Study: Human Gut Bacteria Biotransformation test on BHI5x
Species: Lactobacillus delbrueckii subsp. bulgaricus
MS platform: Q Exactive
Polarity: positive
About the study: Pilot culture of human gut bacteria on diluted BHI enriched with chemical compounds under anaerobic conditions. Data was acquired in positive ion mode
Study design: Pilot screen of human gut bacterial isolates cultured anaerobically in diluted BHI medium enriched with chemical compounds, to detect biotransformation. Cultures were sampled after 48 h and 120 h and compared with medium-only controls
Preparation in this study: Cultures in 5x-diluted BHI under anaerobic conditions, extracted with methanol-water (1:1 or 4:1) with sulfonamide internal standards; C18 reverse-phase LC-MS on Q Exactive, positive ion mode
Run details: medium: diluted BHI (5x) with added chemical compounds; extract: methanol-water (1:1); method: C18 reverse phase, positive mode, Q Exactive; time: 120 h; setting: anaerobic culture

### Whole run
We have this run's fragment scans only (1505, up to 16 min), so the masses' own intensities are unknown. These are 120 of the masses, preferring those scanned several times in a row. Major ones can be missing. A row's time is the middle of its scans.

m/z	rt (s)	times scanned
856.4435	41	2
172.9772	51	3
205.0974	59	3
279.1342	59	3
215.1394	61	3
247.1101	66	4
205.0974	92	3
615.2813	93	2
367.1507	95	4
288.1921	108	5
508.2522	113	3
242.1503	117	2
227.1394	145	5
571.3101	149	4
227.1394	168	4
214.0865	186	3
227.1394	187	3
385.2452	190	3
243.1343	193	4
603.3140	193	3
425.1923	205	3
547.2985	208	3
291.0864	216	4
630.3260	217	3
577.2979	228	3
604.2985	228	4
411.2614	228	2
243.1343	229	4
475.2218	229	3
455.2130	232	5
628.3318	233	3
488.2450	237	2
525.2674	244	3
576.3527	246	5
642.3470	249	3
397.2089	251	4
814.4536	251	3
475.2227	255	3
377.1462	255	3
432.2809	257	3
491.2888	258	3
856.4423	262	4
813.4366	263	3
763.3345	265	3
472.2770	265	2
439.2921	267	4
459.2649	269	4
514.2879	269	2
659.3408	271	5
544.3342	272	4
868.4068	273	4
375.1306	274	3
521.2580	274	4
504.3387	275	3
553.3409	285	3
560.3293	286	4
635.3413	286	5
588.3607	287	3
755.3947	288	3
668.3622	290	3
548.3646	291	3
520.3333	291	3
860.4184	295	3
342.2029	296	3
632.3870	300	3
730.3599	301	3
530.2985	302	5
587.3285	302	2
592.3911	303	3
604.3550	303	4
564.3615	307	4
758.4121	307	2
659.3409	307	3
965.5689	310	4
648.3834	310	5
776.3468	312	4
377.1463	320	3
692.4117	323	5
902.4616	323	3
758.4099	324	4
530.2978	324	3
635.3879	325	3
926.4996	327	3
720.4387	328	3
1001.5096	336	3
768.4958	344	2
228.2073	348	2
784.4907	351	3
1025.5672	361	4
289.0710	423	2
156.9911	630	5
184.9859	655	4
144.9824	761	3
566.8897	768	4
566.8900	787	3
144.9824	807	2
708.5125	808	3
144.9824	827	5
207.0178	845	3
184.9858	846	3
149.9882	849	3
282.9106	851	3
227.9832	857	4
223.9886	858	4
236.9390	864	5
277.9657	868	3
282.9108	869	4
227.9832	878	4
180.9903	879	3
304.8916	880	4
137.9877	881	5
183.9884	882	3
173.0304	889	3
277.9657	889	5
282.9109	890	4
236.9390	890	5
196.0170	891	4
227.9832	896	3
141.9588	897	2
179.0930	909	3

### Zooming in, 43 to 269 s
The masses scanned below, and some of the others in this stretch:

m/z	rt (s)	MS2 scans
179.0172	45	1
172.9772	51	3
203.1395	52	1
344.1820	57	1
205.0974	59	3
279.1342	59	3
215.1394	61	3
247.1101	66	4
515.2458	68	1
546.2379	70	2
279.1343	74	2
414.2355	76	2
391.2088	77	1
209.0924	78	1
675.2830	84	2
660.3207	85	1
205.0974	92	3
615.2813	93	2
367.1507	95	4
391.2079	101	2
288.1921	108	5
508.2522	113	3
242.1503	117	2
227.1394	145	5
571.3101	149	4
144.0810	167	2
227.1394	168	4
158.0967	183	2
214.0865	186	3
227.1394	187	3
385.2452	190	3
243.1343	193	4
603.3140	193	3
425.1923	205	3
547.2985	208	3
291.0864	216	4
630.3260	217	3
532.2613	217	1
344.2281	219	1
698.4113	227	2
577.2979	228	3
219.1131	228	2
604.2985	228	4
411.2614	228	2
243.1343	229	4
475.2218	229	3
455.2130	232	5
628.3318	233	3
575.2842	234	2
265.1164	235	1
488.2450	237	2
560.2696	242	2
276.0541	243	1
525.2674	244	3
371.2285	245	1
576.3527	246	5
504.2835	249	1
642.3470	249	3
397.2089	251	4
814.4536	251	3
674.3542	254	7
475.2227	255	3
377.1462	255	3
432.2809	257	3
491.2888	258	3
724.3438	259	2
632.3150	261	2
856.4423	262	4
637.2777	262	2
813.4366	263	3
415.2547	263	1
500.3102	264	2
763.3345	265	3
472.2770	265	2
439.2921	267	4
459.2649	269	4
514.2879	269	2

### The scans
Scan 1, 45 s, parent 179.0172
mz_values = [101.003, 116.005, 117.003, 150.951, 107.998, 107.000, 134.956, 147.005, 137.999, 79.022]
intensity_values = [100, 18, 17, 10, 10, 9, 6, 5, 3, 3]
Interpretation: Ion formula probably C4H12NaO2S2+. Confidence 0.86.
Peak assignments: m/z 101.003 C2H6NaOS+ (C2H6OS lost)

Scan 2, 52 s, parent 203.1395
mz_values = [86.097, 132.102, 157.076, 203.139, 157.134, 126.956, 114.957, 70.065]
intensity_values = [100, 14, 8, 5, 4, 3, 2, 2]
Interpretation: Likely formula C9H18N2O3 ([M+H]+, ion C9H19N2O3+). Confidence 0.97. Likely class: Carboxylic acids and derivatives.
Chance of each structure for C9H18N2O3 [M+H]+: Ala-Ile, CCC(C)C(NC(=O)C(C)N)C(=O)O: 0.24 | Ala-Leu, CC(C)CC(NC(=O)C(C)N)C(=O)O: 0.04 | other: 0.72
Peak assignments: m/z 86.097 C5H12N+ | m/z 132.102 C6H14NO2+ (C3H5NO lost) | m/z 203.139 C9H19N2O3+ precursor

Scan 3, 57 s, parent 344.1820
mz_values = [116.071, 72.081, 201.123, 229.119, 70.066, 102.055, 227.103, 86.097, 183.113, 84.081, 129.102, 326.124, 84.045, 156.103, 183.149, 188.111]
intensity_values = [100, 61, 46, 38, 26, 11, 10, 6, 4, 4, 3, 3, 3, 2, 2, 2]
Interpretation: Likely formula C15H25N3O6 ([M+H]+, ion C15H26N3O6+). Confidence 1.00. Likely class: Carboxylic acids and derivatives.
Chance of each structure for C15H25N3O6 [M+H]+: Val-Glu-Pro, CC(C)C(N)C(=O)NC(CCC(=O)O)C(=O)N1CCCC1C(=O)O: 0.38 | Glu-Val-Pro, CC(C)C(NC(=O)C(N)CCC(=O)O)C(=O)N1CCCC1C(=O)O: 0.11 | other: 0.51
Peak assignments: m/z 70.066 C4H8N+ | m/z 72.081 C4H10N+ | m/z 86.097 C5H12N+ | m/z 102.055 C4H8NO2+ | m/z 116.071 C5H10NO2+ | m/z 183.113 C9H15N2O2+ | m/z 201.123 C9H17N2O3+ | m/z 227.103 C10H15N2O4+ | m/z 229.119 C10H17N2O4+

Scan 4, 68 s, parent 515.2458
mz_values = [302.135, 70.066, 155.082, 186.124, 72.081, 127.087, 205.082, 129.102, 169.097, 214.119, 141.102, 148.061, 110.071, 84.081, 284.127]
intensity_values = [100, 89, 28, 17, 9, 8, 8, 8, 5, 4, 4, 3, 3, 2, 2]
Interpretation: Likely formula C21H34N6O9 ([M+H]+, ion C21H35N6O9+). Confidence 0.99. Likely class: Carboxylic acids and derivatives.
Chance of each structure for C21H34N6O9 [M+H]+: CC(C)C(NC(=O)C(N)CC(N)=O)C(=O)N1CCCC1C(=O)NCC(=O)NC(CCC(=O)O)C(=O)O (in silico): 0.21 | other: 0.79
Peak assignments: m/z 70.066 C4H8N+ | m/z 72.081 C4H10N+ | m/z 127.087 C6H11N2O+ | m/z 129.102 C6H13N2O+ | m/z 155.082 C7H11N2O2+ | m/z 169.097 C8H13N2O2+ | m/z 186.124 C8H16N3O2+ | m/z 205.082 C7H13N2O5+ | m/z 302.135 C12H20N3O6+

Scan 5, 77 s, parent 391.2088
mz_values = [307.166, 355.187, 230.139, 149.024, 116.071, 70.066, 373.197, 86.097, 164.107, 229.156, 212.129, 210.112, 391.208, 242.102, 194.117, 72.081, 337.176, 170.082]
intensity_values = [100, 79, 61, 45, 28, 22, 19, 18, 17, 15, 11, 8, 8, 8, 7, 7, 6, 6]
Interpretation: Likely formula C17H30N2O8 ([M+H]+, ion C17H31N2O8+). Confidence 0.96. Likely class: Carboxylic acids and derivatives.
Chance of each structure for C17H30N2O8 [M+H]+: CC(C)CC(NCC(=O)C(O)C(O)C(O)CO)C(=O)N1CCCC1C(=O)O (in silico): 0.15 | other: 0.85
Peak assignments: m/z 70.066 C4H8N+ | m/z 72.081 C4H10N+ | m/z 86.097 C5H12N+ | m/z 116.071 C5H10NO2+ | m/z 149.024 C8H5O3+ | m/z 164.107 C10H14NO+ | m/z 170.082 C8H12NO3+ | m/z 194.117 C11H16NO2+ | m/z 210.112 C11H16NO3+ | m/z 212.129 C11H18NO3+ | m/z 229.156 C11H21N2O3+ | m/z 230.139 C11H20NO4+ | m/z 242.102 C11H16NO5+ | m/z 307.166 C16H23N2O4+ | m/z 337.176 C17H25N2O5+ (3 H2O lost) | m/z 355.187 C17H27N2O6+ (2 H2O lost) | m/z 373.197 C17H29N2O7+ (H2O lost) | m/z 391.208 C17H31N2O8+ precursor

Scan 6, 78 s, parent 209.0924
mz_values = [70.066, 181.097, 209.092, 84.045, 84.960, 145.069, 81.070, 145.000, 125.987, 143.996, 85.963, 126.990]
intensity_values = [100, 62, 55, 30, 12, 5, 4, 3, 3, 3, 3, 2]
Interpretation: Composition C10H13N2O3+; not identified further. Confidence 1.00. Likely class: Carboxylic acids and derivatives.
Chance of each structure: 1,7-diazatricyclo[7.3.0.03,7]dodecane-2,6,8-trione, O=C1C2CCC(=O)N2C(=O)C2CCCN12 as [M+H]+: 0.21 | Cyclo(Pro-Glu), O=C(O)CCC1NC(=O)C2CCCN2C1=O as [M+H-H2O]+: 0.10 | PyroGlu-Pro, O=C1CCC(C(=O)N2CCCC2C(=O)O)N1 as [M+H-H2O]+: 0.06 | other: 0.63
Peak assignments: m/z 70.066 C4H8N+ | m/z 84.045 C4H6NO+ | m/z 181.097 C9H13N2O2+ (CO lost) | m/z 209.092 C10H13N2O3+ precursor

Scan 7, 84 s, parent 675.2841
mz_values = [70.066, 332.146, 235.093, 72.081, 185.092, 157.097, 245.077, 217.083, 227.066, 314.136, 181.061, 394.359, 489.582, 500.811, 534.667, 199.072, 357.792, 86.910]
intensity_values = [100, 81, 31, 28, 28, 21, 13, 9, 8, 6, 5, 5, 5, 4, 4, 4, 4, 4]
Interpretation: Likely formula C27H42N6O14 ([M+H]+, ion C27H43N6O14+). Confidence 0.91.
Chance of each structure for C27H42N6O14 [M+H]+: CC(C)C(NC(=O)C(CC(=O)O)NC(=O)C(N)CCC(=O)O)C(=O)N1CCCC1C(=O)NC(CO)C(=O)NC(CCC(=O)O)C(=O)O (in silico): 0.10 | other: 0.90
Peak assignments: m/z 70.066 C4H8N+ | m/z 72.081 C4H10N+ | m/z 157.097 C7H13N2O2+ | m/z 181.061 C8H9N2O3+ | m/z 185.092 C8H13N2O3+ | m/z 199.072 C8H11N2O4+ | m/z 217.083 C8H13N2O5+ | m/z 227.066 C9H11N2O5+ | m/z 235.093 C8H15N2O6+ | m/z 245.077 C9H13N2O6+ | m/z 314.136 C13H20N3O6+ | m/z 332.146 C13H22N3O7+

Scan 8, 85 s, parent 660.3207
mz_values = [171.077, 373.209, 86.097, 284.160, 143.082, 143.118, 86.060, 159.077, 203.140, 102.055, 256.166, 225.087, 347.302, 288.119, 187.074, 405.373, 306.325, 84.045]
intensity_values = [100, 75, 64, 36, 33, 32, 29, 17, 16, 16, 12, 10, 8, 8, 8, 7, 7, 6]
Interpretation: Likely formula C27H45N7O12 ([M+H]+, ion C27H46N7O12+). Confidence 0.97.
Peak assignments: m/z 84.045 C4H6NO+ | m/z 86.060 C4H8NO+ | m/z 86.097 C5H12N+ | m/z 102.055 C4H8NO2+ | m/z 143.082 C6H11N2O2+ | m/z 143.118 C7H15N2O+ | m/z 159.077 C6H11N2O3+ | m/z 171.077 C7H11N2O3+ | m/z 203.140 C9H19N2O3+ | m/z 225.087 C10H13N2O4+ | m/z 256.166 C12H22N3O3+ | m/z 284.160 C13H22N3O4+ | m/z 288.119 C11H18N3O6+ | m/z 347.302 C17H39N4O3+ | m/z 373.209 C16H29N4O6+

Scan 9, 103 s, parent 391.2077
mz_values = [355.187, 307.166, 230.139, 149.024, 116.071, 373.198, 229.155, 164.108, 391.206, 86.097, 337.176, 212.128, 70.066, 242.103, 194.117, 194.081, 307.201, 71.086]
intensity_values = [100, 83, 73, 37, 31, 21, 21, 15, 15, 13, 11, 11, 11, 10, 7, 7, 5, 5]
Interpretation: Likely formula C17H30N2O8 ([M+H]+, ion C17H31N2O8+). Confidence 0.97.
Chance of each structure for C17H30N2O8 [M+H]+: CC(C)CC(NCC(=O)C(O)C(O)C(O)CO)C(=O)N1CCCC1C(=O)O (in silico): 0.15 | other: 0.85
Peak assignments: m/z 70.066 C4H8N+ | m/z 71.086 C5H11+ | m/z 86.097 C5H12N+ | m/z 116.071 C5H10NO2+ | m/z 149.024 C8H5O3+ | m/z 164.108 C10H14NO+ | m/z 194.081 C10H12NO3+ | m/z 194.117 C11H16NO2+ | m/z 212.128 C11H18NO3+ | m/z 229.155 C11H21N2O3+ | m/z 230.139 C11H20NO4+ | m/z 242.103 C11H16NO5+ | m/z 307.166 C16H23N2O4+ | m/z 337.176 C17H25N2O5+ (3 H2O lost) | m/z 355.187 C17H27N2O6+ (2 H2O lost) | m/z 373.198 C17H29N2O7+ (H2O lost) | m/z 391.206 C17H31N2O8+ precursor

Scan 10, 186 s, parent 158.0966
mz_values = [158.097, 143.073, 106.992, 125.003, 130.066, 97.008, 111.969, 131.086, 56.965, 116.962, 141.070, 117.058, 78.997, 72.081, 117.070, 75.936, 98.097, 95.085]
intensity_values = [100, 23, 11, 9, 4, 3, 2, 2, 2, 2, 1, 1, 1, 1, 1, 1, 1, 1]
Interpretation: Composition C11H12N+; not identified further. May be an in-source fragment. Confidence 0.98.
Peak assignments: m/z 117.070 C9H9+ (C2H3N lost) | m/z 130.066 C9H8N+ (C2H4 lost) | m/z 131.086 C10H11+ (HCN lost) | m/z 141.070 C11H9+ (NH3 lost) | m/z 143.073 C10H9N+• | m/z 158.097 C11H12N+ precursor

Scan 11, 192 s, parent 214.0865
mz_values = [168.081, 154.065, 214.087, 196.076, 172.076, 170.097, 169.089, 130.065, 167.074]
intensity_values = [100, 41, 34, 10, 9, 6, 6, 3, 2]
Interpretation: Composition C13H12NO2+; not identified further. Confidence 1.00.
Peak assignments: m/z 154.065 C11H8N+ (C2H4O2 lost) | m/z 168.081 C12H10N+ (CH2O2 lost) | m/z 170.097 C12H12N+ (CO2 lost) | m/z 172.076 C11H10NO+ (C2H2O lost) | m/z 196.076 C13H10NO+ (H2O lost) | m/z 214.087 C13H12NO2+ precursor

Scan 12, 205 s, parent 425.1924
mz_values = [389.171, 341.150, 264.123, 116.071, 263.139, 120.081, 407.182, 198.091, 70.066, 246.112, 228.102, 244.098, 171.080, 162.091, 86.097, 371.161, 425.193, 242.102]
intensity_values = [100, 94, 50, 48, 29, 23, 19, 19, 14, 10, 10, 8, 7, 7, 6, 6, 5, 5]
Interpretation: Likely formula C20H28N2O8 ([M+H]+, ion C20H29N2O8+). Confidence 0.96. Likely class: Carboxylic acids and derivatives.
Chance of each structure for C20H28N2O8 [M+H]+: O=C(CNC(Cc1ccccc1)C(=O)N1CCCC1C(=O)O)C(O)C(O)C(O)CO (in silico): 0.13 | O=C(O)C1CCCN1C(=O)C(Cc1ccccc1)NCC1(O)OC(CO)C(O)C1O (in silico): 0.04 | other: 0.83
Peak assignments: m/z 70.066 C4H8N+ | m/z 86.097 C5H12N+ | m/z 116.071 C5H10NO2+ | m/z 120.081 C8H10N+ | m/z 162.091 C10H12NO+ | m/z 171.080 C12H11O+ | m/z 198.091 C13H12NO+ | m/z 228.102 C14H14NO2+ | m/z 242.102 C11H16NO5+ | m/z 244.098 C14H14NO3+ | m/z 246.112 C14H16NO3+ | m/z 263.139 C14H19N2O3+ | m/z 264.123 C14H18NO4+ | m/z 341.150 C19H21N2O4+ | m/z 371.161 C20H23N2O5+ (3 H2O lost) | m/z 389.171 C20H25N2O6+ (2 H2O lost) | m/z 407.182 C20H27N2O7+ (H2O lost) | m/z 425.193 C20H29N2O8+ precursor

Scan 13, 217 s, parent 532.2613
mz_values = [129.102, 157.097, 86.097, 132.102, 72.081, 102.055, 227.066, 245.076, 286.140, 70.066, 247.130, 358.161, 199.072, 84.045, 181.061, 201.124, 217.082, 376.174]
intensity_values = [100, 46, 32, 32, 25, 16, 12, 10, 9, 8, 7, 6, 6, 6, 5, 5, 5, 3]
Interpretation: Likely formula C22H37N5O10 ([M+H]+, ion C22H38N5O10+). Confidence 1.00. Likely class: Carboxylic acids and derivatives.
Chance of each structure for C22H37N5O10 [M+H]+: CC(C)CC(NC(=O)C(CC(=O)O)NC(=O)C(CCC(=O)O)NC(=O)C(NC(=O)CN)C(C)C)C(=O)O (in silico): 0.17 | other: 0.83
Peak assignments: m/z 70.066 C4H8N+ | m/z 72.081 C4H10N+ | m/z 84.045 C4H6NO+ | m/z 86.097 C5H12N+ | m/z 102.055 C4H8NO2+ | m/z 129.102 C6H13N2O+ | m/z 132.102 C6H14NO2+ | m/z 157.097 C7H13N2O2+ | m/z 181.061 C8H9N2O3+ | m/z 199.072 C8H11N2O4+ | m/z 201.124 C9H17N2O3+ | m/z 217.082 C8H13N2O5+ | m/z 227.066 C9H11N2O5+ | m/z 245.076 C9H13N2O6+ | m/z 247.130 C10H19N2O5+ | m/z 286.140 C12H20N3O5+ | m/z 358.161 C15H24N3O7+

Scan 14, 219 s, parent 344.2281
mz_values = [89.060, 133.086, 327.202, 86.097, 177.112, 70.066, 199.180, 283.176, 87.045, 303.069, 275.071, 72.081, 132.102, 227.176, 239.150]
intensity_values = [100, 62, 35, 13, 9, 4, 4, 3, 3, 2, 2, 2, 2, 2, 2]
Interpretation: C14H30O8, seen as [M+NH4]+; assigned to heptaethylene glycol, OCCOCCOCCOCCOCCOCCOCCO. Confidence 0.95. Likely class: Organooxygen compounds.
Chance of each structure for C14H30O8 [M+NH4]+: heptaethylene glycol, OCCOCCOCCOCCOCCOCCOCCO: 0.95 | other: 0.05
Peak assignments: m/z 89.060 C4H9O2+ from *CCOCCO | m/z 133.086 C6H13O3+ from *CCOCCOCCO | m/z 177.112 C8H17O4+ from *CCOCCOCCOCCO | m/z 327.202 C14H31O8+ (NH3 lost)

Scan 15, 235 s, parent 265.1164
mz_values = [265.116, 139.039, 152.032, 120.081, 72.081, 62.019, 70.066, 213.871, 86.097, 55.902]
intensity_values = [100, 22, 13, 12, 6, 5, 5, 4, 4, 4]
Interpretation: Likely formula C11H18N2O4 ([M+Na]+, ion C11H18N2NaO4+). Confidence 0.95.
Peak assignments: m/z 70.066 C4H8N+ | m/z 72.081 C4H10N+ | m/z 86.097 C5H12N+ | m/z 120.081 C8H10N+ | m/z 139.039 C7H7O3+ | m/z 152.032 C5H7NNaO3+ | m/z 265.116 C11H18N2NaO4+ precursor

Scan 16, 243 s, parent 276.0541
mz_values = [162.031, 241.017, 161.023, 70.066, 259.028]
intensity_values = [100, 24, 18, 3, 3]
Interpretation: Likely formula C10H10O6S ([M+NH4]+, ion C10H14NO6S+). Confidence 0.76.
Peak assignments: m/z 161.023 C9H5O3+ | m/z 162.031 C9H6O3+• | m/z 241.017 C10H9O5S+ (H2O + NH3 lost)

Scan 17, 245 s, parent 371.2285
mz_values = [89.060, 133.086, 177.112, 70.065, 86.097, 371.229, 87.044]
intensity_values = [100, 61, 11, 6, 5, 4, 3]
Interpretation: C16H34O9, seen as [M+H]+; assigned to Octaethylene glycol, OCCOCCOCCOCCOCCOCCOCCOCCO. Confidence 0.91. Likely class: Organooxygen compounds.
Chance of each structure for C16H34O9 [M+H]+: Octaethylene glycol, OCCOCCOCCOCCOCCOCCOCCOCCO: 0.91 | other: 0.09
Peak assignments: m/z 89.060 C4H9O2+ from *CCOCCO | m/z 133.086 C6H13O3+ from *CCOCCOCCO | m/z 177.112 C8H17O4+ from *CCOCCOCCOCCO | m/z 371.229 C16H35O9+ precursor

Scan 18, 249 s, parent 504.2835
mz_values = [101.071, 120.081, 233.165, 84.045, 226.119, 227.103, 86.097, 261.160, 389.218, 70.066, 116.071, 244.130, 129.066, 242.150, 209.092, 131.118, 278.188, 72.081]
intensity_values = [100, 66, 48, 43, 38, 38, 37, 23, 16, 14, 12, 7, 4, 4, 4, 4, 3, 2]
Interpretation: Likely formula C25H37N5O6 ([M+H]+, ion C25H38N5O6+). Confidence 1.00. Likely class: Carboxylic acids and derivatives.
Chance of each structure for C25H37N5O6 [M+H]+: CC(C)CC(NC(=O)C(N)Cc1ccccc1)C(=O)NC(CCC(N)=O)C(=O)N1CCCC1C(=O)O (in silico): 0.19 | other: 0.81
Peak assignments: m/z 70.066 C4H8N+ | m/z 84.045 C4H6NO+ | m/z 86.097 C5H12N+ | m/z 101.071 C4H9N2O+ | m/z 116.071 C5H10NO2+ | m/z 120.081 C8H10N+ | m/z 129.066 C5H9N2O2+ | m/z 226.119 C10H16N3O3+ | m/z 227.103 C10H15N2O4+ | m/z 233.165 C14H21N2O+ | m/z 244.130 C10H18N3O4+ | m/z 261.160 C15H21N2O2+ | m/z 389.218 C20H29N4O4+

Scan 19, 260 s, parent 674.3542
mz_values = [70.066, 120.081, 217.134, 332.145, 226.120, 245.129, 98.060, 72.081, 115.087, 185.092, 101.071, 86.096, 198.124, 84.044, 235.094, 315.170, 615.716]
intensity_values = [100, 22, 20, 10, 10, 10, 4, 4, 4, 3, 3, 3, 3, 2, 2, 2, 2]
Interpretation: [M+H]+ of C32H47N7O9; a weak lead is CC(C)C(NC(=O)C(CO)NC(=O)C(CCC(N)=O)NC(=O)C1CCCN1C(=O)C1CCCN1C(=O)C(N)Cc1ccccc1)C(=O)O or something close to it. Confidence 0.69. Likely class: Polypeptides.
Peak assignments: m/z 70.066 C4H8N+ | m/z 72.081 C4H10N+ | m/z 98.060 C5H8NO+ | m/z 115.087 C5H11N2O+ | m/z 120.081 C8H10N+ | m/z 217.134 C13H17N2O+ | m/z 226.120 C10H16N3O3+ | m/z 245.129 C14H17N2O2+

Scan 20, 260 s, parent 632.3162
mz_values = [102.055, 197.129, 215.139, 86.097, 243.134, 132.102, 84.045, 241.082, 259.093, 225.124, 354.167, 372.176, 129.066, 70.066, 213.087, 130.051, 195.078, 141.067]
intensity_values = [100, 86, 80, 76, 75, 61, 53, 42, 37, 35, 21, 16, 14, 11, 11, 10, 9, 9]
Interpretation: Likely formula C27H45N5O12 ([M+H]+, ion C27H46N5O12+). Confidence 0.98.
Peak assignments: m/z 70.066 C4H8N+ | m/z 84.045 C4H6NO+ | m/z 86.097 C5H12N+ | m/z 102.055 C4H8NO2+ | m/z 129.066 C5H9N2O2+ | m/z 130.051 C5H8NO3+ | m/z 132.102 C6H14NO2+ | m/z 141.067 C6H9N2O2+ | m/z 197.129 C10H17N2O2+ | m/z 213.087 C9H13N2O4+ | m/z 215.139 C10H19N2O3+ | m/z 225.124 C11H17N2O3+ | m/z 241.082 C10H13N2O5+ | m/z 243.134 C11H19N2O4+ | m/z 259.093 C10H15N2O6+ | m/z 354.167 C16H24N3O6+ | m/z 372.176 C16H26N3O7+

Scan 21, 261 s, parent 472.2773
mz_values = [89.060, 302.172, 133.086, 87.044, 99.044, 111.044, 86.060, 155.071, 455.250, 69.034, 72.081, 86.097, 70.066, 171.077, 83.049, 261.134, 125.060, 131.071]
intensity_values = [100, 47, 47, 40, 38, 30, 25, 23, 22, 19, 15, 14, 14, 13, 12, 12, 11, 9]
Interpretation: Composition C20H42NO11+; not identified further. Confidence 0.97.
Peak assignments: m/z 69.034 C4H5O+ | m/z 83.049 C5H7O+ | m/z 87.044 C4H7O2+ | m/z 89.060 C4H9O2+ | m/z 99.044 C5H7O2+ | m/z 111.044 C6H7O2+ | m/z 125.060 C7H9O2+ | m/z 131.071 C6H11O3+ | m/z 133.086 C6H13O3+ | m/z 155.071 C8H11O3+ | m/z 455.250 C20H39O11+ (NH3 lost)

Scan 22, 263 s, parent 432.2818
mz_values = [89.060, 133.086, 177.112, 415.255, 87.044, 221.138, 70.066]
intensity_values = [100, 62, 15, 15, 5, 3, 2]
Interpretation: Likely Nonaethylene glycol, OCCOCCOCCOCCOCCOCCOCCOCCOCCO (C18H38O10, [M+NH4]+). Confidence 0.88.
Chance of each structure for C18H38O10 [M+NH4]+: Nonaethylene glycol, OCCOCCOCCOCCOCCOCCOCCOCCOCCO: 0.88 | other: 0.12
Peak assignments: m/z 87.044 C4H7O2+ | m/z 89.060 C4H9O2+ from *CCOCCO | m/z 133.086 C6H13O3+ from *CCOCCOCCO | m/z 177.112 C8H17O4+ from *CCOCCOCCOCCO | m/z 415.255 C18H39O10+ (NH3 lost)

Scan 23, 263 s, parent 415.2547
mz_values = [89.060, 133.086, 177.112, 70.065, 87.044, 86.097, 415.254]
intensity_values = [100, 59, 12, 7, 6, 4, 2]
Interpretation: Tentative: Nonaethylene glycol (C18H38O10, [M+H]+), OCCOCCOCCOCCOCCOCCOCCOCCOCCO, or a close isomer. (Organic oxygen compounds > Organooxygen compounds).
Peak assignments: m/z 87.044 C4H7O2+ | m/z 89.060 C4H9O2+ | m/z 133.086 C6H13O3+ | m/z 177.112 C8H17O4+ | m/z 415.254 C18H39O10+ precursor

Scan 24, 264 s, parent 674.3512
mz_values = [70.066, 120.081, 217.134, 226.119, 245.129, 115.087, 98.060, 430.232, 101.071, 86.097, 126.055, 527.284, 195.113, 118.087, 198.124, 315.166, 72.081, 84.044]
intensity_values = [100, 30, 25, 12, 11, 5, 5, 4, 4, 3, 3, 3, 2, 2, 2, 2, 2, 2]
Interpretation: [M+H]+ of C32H47N7O9; a weak lead is CC(C)C(NC(=O)C(CO)NC(=O)C(CCC(N)=O)NC(=O)C1CCCN1C(=O)C1CCCN1C(=O)C(N)Cc1ccccc1)C(=O)O or something close to it. Confidence 0.70. Likely class: Polypeptides.
Peak assignments: m/z 70.066 C4H8N+ | m/z 98.060 C5H8NO+ | m/z 115.087 C5H11N2O+ | m/z 120.081 C8H10N+ | m/z 217.134 C13H17N2O+ | m/z 226.119 C10H16N3O3+ | m/z 245.129 C14H17N2O2+

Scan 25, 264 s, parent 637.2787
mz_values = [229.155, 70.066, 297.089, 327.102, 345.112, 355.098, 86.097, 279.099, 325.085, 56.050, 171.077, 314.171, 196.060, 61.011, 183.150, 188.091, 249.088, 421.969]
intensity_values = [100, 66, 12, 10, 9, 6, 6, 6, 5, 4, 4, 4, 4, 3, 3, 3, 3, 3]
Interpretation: Ion formula probably C26H45N4O12S+. Confidence 0.63. Likely class: Carboxylic acids and derivatives.
Peak assignments: m/z 56.050 C3H6N+ | m/z 70.066 C4H8N+ | m/z 86.097 C5H12N+ | m/z 229.155 C11H21N2O3+ | m/z 355.098 C11H19N2O11+

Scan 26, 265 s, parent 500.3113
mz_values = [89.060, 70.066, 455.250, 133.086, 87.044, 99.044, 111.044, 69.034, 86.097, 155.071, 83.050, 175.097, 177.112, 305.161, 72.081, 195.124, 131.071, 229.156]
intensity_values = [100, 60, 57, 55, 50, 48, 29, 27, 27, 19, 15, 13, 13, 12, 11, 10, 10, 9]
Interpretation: Low-mass fragments fit 155.071 C8H11O3+, 133.086 C6H13O3+, 131.071 C6H11O3+, 111.044 C6H7O2+, 99.044 C5H7O2+, 89.060 C4H9O2+, 87.044 C4H7O2+, 86.097 C5H12N+, 83.050 C5H7O+, 72.081 C4H10N+, 70.066 C4H8N+, 69.034 C4H5O+. Commonly read as 133.086 (polyethylene glycol unit), 89.060 (polyethylene glycol unit), 86.097 (leucine or isoleucine immonium), though other structures fit.

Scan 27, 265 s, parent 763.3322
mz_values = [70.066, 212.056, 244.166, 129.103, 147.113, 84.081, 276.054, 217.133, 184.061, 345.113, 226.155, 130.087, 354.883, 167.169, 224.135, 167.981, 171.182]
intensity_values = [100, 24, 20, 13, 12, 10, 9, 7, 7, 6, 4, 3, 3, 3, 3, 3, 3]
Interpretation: Composition C35H51N6O11S+; not identified further. Confidence 0.91.
Peak assignments: m/z 70.066 C4H8N+ | m/z 84.081 C5H10N+ | m/z 129.103 C6H13N2O+ | m/z 147.113 C6H15N2O2+ | m/z 184.061 C8H10NO4+ | m/z 212.056 C9H10NO5+ | m/z 217.133 C13H17N2O+ | m/z 226.155 C11H20N3O2+ | m/z 244.166 C11H22N3O3+ | m/z 276.054 C10H14NO6S+

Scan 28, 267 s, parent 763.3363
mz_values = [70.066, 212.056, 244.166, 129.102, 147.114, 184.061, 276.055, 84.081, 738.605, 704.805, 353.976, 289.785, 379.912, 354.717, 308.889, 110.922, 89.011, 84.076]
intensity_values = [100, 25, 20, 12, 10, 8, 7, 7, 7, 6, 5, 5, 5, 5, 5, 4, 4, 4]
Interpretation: Likely formula C35H50N6O11S ([M+H]+, ion C35H51N6O11S+). Confidence 0.82.
Peak assignments: m/z 70.066 C4H8N+ | m/z 84.081 C5H10N+ | m/z 129.102 C6H13N2O+ | m/z 147.114 C6H15N2O2+ | m/z 184.061 C8H10NO4+ | m/z 212.056 C9H10NO5+ | m/z 244.166 C11H22N3O3+

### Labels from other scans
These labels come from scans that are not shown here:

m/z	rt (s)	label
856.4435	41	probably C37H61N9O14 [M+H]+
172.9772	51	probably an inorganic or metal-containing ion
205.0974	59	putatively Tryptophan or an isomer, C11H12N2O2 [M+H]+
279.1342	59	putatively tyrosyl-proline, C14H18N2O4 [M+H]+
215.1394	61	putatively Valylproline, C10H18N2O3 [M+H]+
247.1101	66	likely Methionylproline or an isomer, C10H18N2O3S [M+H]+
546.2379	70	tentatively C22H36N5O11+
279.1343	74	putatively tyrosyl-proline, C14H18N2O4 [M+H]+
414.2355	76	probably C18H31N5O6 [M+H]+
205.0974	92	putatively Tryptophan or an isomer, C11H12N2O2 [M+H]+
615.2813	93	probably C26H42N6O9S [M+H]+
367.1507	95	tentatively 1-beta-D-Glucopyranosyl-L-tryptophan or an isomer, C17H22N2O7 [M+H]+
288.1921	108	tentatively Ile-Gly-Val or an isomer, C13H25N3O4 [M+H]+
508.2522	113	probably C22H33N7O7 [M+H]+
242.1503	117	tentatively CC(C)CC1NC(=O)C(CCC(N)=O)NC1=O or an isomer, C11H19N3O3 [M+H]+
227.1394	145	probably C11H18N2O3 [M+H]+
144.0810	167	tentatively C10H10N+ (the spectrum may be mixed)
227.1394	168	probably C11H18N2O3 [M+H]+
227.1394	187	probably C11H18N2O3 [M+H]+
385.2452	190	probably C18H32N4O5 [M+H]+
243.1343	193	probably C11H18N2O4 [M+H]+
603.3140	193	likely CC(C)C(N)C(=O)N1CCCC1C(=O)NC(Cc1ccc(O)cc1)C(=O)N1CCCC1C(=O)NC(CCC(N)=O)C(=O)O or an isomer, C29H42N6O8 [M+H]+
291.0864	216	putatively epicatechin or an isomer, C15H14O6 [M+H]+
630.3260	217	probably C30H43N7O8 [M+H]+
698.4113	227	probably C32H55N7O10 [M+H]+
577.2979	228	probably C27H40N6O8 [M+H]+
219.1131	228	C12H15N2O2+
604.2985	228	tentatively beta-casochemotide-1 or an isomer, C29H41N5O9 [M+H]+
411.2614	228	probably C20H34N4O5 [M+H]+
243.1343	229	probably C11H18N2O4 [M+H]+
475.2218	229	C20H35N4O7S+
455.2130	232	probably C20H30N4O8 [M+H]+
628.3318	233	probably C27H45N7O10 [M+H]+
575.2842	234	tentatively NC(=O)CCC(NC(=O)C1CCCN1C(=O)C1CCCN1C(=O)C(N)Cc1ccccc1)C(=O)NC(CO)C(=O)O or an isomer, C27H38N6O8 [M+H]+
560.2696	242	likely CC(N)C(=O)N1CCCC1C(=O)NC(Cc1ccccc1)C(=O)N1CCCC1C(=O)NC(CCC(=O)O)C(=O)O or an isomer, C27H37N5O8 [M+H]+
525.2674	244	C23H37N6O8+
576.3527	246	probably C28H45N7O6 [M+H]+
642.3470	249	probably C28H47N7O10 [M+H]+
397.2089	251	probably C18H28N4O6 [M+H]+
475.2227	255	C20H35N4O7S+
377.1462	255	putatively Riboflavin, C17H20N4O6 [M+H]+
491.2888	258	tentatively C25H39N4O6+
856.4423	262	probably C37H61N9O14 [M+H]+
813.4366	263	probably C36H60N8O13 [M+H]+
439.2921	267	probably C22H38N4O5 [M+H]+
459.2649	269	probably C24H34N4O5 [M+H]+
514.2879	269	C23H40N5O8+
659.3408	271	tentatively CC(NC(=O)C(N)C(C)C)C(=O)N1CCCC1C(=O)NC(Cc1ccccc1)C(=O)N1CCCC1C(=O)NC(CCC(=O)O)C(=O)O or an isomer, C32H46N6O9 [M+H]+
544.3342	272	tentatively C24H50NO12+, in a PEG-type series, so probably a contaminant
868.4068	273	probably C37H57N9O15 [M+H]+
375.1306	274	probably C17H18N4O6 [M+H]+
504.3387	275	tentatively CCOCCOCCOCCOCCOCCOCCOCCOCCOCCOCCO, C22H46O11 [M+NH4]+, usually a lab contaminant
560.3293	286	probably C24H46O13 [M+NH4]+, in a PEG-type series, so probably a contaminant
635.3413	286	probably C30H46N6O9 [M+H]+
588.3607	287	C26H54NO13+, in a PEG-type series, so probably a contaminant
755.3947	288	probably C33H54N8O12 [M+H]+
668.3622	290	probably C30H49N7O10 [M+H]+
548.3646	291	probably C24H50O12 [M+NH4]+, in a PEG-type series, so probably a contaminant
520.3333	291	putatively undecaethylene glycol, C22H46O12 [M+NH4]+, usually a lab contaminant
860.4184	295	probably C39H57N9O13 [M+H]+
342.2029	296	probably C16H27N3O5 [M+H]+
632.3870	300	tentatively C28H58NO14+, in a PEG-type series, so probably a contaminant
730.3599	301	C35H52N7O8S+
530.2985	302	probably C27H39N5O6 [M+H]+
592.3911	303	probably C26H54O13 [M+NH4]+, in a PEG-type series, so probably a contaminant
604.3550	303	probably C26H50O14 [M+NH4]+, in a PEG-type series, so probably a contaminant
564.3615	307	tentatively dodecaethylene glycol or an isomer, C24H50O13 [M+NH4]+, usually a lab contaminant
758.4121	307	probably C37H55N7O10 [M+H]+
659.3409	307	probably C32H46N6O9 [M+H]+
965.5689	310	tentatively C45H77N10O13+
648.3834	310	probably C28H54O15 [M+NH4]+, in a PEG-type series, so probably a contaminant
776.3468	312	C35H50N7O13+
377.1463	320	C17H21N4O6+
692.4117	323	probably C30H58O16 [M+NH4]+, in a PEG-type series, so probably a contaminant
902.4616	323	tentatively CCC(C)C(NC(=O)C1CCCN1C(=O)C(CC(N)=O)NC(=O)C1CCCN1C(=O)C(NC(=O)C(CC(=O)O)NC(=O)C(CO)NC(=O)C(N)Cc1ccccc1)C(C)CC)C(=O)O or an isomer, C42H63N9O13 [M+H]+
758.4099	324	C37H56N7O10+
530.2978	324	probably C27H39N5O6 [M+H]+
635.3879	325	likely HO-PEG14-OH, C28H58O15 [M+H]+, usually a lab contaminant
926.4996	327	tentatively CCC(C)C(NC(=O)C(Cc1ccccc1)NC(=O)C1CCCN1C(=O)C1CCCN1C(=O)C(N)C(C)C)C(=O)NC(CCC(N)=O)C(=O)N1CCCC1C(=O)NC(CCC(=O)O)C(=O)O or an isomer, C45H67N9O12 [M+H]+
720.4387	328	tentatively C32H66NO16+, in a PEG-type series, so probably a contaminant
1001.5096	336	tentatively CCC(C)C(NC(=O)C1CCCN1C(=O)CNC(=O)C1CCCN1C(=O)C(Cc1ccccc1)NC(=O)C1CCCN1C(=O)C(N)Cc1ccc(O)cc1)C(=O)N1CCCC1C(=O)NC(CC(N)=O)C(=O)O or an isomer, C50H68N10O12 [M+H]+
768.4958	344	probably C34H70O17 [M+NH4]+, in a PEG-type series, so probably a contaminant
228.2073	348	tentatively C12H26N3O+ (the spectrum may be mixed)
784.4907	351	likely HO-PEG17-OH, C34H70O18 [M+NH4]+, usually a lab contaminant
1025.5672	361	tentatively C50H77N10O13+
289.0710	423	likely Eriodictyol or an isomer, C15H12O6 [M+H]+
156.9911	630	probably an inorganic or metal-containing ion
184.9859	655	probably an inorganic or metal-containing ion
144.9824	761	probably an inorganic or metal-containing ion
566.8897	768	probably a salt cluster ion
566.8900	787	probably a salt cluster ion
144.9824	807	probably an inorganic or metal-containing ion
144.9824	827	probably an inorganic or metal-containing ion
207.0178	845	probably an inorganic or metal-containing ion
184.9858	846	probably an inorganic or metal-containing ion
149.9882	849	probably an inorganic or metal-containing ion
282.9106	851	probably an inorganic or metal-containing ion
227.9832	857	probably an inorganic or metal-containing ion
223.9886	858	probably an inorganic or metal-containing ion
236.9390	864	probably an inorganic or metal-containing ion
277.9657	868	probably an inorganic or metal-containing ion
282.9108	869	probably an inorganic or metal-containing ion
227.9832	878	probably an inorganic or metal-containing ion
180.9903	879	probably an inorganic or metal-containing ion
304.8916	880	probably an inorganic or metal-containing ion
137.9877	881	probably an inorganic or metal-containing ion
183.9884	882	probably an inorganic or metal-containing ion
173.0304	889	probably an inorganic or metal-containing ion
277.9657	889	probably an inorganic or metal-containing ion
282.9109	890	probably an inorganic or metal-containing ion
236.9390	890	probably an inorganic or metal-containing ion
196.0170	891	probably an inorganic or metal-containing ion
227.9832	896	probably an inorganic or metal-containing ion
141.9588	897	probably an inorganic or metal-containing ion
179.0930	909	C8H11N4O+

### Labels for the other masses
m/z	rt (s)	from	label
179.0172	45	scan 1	tentatively C4H12NaO2S2+
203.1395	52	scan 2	probably C9H18N2O3 [M+H]+
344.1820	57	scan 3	probably C15H25N3O6 [M+H]+
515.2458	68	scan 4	probably C21H34N6O9 [M+H]+
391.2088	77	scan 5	probably C17H30N2O8 [M+H]+
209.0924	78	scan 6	C10H13N2O3+
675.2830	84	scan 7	probably C27H42N6O14 [M+H]+
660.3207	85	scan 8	probably C27H45N7O12 [M+H]+
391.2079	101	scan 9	probably C17H30N2O8 [M+H]+
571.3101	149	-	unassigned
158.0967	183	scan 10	probably C11H12N+
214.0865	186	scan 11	C13H12NO2+
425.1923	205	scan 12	probably C20H28N2O8 [M+H]+
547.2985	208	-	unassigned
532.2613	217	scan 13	probably C22H37N5O10 [M+H]+
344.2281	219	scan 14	heptaethylene glycol, C14H30O8 [M+NH4]+, usually a lab contaminant
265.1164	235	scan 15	probably C11H18N2O4 [M+Na]+
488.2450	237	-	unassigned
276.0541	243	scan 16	probably C10H10O6S [M+NH4]+
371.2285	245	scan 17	Octaethylene glycol, C16H34O9 [M+H]+, usually a lab contaminant
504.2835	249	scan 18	probably C25H37N5O6 [M+H]+
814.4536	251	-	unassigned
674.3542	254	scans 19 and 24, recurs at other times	tentatively CC(C)C(NC(=O)C(CO)NC(=O)C(CCC(N)=O)NC(=O)C1CCCN1C(=O)C1CCCN1C(=O)C(N)Cc1ccccc1)C(=O)O or an isomer, C32H47N7O9 [M+H]+ (perhaps background, or a peak's tail)
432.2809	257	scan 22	likely Nonaethylene glycol, C18H38O10 [M+NH4]+, usually a lab contaminant
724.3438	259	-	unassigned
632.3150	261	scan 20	probably C27H45N5O12 [M+H]+
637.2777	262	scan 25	tentatively C26H45N4O12S+
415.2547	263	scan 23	tentatively Nonaethylene glycol or an isomer, C18H38O10 [M+H]+, usually a lab contaminant
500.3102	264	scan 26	unassigned
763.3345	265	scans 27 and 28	probably C35H50N6O11S [M+H]+
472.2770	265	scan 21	C20H42NO11+, in a PEG-type series, so probably a contaminant
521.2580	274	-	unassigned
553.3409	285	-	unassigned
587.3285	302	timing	probably [M+H]+ of the molecule that gives 604.3550 (C26H50O14), in a PEG-type series, so probably a contaminant
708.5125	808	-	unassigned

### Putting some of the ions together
- At 303 s, 2 masses probably come from one molecule, C26H50O14, in a PEG-type series, so probably a contaminant: 604.3550 [M+NH4]+ and 587.3285 [M+H]+.